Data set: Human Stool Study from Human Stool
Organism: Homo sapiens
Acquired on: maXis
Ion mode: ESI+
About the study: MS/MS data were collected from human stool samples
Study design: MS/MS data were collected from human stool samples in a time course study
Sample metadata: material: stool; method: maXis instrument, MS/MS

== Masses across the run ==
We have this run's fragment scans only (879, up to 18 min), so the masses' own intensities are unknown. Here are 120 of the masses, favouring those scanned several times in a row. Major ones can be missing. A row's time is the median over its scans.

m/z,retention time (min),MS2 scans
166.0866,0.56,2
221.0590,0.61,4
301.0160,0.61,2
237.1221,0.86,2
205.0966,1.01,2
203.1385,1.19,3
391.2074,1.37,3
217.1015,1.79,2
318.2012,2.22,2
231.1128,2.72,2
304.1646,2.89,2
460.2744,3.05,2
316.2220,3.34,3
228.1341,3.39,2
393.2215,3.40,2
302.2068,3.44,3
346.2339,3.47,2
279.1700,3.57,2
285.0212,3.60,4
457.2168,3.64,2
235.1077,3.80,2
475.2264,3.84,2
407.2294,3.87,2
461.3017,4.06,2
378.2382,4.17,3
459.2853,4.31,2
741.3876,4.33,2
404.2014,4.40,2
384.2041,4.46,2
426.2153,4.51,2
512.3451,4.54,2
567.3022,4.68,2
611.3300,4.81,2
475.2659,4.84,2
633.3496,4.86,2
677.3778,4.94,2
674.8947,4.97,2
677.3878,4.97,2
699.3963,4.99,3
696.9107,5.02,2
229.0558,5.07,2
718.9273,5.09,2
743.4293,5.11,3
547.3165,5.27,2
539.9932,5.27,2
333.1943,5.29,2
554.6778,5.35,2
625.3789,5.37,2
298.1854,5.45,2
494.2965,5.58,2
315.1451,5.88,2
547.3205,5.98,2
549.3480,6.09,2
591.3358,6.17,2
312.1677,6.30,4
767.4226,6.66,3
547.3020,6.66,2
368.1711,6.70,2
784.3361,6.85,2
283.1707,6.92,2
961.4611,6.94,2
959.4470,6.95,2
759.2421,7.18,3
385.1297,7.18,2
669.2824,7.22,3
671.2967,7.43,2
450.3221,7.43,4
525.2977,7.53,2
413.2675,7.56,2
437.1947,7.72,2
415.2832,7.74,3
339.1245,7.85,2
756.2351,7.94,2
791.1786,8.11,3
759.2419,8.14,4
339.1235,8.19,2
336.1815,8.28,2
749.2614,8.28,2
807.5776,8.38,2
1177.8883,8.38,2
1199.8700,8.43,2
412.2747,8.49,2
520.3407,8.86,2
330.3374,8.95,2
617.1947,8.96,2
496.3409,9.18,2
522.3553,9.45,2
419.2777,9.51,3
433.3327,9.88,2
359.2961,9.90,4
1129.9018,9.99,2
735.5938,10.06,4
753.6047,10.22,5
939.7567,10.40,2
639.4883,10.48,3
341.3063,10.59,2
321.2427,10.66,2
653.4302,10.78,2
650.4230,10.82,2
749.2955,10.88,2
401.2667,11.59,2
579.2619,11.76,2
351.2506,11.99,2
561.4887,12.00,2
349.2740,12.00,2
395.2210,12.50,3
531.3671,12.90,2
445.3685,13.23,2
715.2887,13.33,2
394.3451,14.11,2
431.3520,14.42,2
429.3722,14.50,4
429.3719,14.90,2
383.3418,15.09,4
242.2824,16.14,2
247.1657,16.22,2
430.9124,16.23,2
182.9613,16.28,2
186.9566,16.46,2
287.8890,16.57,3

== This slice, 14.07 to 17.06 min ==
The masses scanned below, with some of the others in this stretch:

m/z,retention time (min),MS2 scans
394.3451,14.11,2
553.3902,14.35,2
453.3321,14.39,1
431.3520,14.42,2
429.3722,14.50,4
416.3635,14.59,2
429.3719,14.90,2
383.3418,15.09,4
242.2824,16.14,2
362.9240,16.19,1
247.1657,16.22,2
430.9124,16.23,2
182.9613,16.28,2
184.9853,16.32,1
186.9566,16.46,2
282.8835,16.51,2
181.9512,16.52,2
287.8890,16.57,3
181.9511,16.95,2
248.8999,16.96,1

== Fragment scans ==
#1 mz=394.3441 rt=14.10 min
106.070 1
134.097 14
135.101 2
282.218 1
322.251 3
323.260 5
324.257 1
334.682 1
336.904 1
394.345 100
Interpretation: Fragments with one fitting formula: 134.097 C9H12N+. Ranked ion formulas (unconfirmed): C23H44N3O2+, score 0.27. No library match.

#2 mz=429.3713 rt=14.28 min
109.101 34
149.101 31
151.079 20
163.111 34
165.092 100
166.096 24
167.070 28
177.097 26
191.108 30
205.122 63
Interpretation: The ion is C29H49O2+. This scan alone may not settle the call. Some main peaks are unassigned, so the spectrum may be mixed.

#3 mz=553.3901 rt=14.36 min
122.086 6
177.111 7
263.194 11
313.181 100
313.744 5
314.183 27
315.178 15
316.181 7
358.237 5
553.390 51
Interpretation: Tentative composition C35H53O5+. This scan alone may not settle the call.
Chance of each structure for C35H52O5 [M+H]+: 8-Hydroxyhyperforin 8,1-hemiacetal, CC(C)=CCCC1(C)C(CC=C(C)C)CC2(CC=C(C)C)C(=O)C3(CC=C(C)C)OC2(O)C1(C(=O)C(C)C)C3=O, p=0.10 | not listed, p=0.90
Peaks: 313.181 C20H25O3+ | 553.390 C35H53O5+ (precursor)

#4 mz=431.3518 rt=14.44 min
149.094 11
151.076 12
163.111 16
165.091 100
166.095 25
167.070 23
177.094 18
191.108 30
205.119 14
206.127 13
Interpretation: Tentative composition C28H47O3+. This scan alone may not settle the call.
Peaks: 151.076 C9H11O2+ | 163.111 C11H15O+ | 165.091 C10H13O2+ | 167.070 C9H11O3+ | 191.108 C12H15O2+

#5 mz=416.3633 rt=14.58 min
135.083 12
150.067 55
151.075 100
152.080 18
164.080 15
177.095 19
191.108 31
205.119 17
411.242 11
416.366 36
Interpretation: No formula scored well. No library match.

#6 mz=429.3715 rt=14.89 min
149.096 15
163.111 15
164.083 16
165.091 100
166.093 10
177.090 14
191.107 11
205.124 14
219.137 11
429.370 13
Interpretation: Likely formula C29H48O2 ([M+H]+, ion C29H49O2+). Likely class: Prenol lipids.
Peaks: 149.096 C10H13O+ | 164.083 C10H12O2+• | 165.091 C10H13O2+ | 191.107 C12H15O2+ | 205.124 C13H17O2+ | 429.370 C29H49O2+ (precursor)

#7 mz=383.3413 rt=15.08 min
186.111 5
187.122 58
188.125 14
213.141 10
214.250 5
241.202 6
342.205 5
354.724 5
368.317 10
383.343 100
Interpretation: Tentative composition C26H43N2+. This scan alone may not settle the call.

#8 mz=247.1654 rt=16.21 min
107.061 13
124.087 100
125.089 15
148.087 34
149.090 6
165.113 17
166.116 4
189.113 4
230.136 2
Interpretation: Tentative composition C12H19N6+. This scan alone may not settle the call.
Peaks: 107.061 C6H7N2+ | 124.087 C6H10N3+

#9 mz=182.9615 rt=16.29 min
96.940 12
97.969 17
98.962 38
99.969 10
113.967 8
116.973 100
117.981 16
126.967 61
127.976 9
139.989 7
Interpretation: Likely inorganic or metal-containing ion.

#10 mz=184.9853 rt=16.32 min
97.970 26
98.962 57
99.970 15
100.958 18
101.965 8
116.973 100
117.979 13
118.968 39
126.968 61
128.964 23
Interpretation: Likely inorganic or metal-containing ion.

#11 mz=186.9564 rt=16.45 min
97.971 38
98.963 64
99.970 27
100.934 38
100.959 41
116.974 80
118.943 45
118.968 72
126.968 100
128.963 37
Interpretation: Likely inorganic or metal-containing ion. This scan alone may not settle the call.

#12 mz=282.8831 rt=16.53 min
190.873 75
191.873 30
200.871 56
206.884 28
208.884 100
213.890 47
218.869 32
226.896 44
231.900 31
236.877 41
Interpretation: Likely inorganic or metal-containing ion.

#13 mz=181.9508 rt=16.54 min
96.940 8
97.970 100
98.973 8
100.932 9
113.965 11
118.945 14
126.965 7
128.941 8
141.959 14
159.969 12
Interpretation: Likely inorganic or metal-containing ion.

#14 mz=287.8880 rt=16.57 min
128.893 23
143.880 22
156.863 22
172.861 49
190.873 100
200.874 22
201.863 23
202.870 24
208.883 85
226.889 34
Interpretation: Tentative composition C5H4BrN3NaOS2+. Some main peaks are unassigned, so the spectrum may be mixed.

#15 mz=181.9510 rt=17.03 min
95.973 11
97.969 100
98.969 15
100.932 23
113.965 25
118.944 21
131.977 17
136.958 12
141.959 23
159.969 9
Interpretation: Likely inorganic or metal-containing ion.

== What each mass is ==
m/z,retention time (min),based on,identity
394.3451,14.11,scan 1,unlabelled
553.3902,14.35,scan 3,tentatively C35H53O5+
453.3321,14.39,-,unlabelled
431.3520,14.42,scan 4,tentatively C28H47O3+
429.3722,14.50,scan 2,probably C29H49O2+ (the spectrum may be mixed)
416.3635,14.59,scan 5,unlabelled
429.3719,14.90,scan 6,probably C29H48O2 [M+H]+
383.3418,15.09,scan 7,tentatively C26H43N2+
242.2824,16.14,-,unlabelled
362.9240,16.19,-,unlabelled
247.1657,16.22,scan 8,tentatively C12H19N6+
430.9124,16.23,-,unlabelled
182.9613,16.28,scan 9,probably an inorganic or metal-containing ion
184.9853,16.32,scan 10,probably an inorganic or metal-containing ion
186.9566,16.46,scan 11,probably an inorganic or metal-containing ion
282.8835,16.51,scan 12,probably an inorganic or metal-containing ion
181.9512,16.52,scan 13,probably an inorganic or metal-containing ion
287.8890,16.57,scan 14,tentatively C5H4BrN3NaOS2+ (the spectrum may be mixed)
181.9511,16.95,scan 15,probably an inorganic or metal-containing ion
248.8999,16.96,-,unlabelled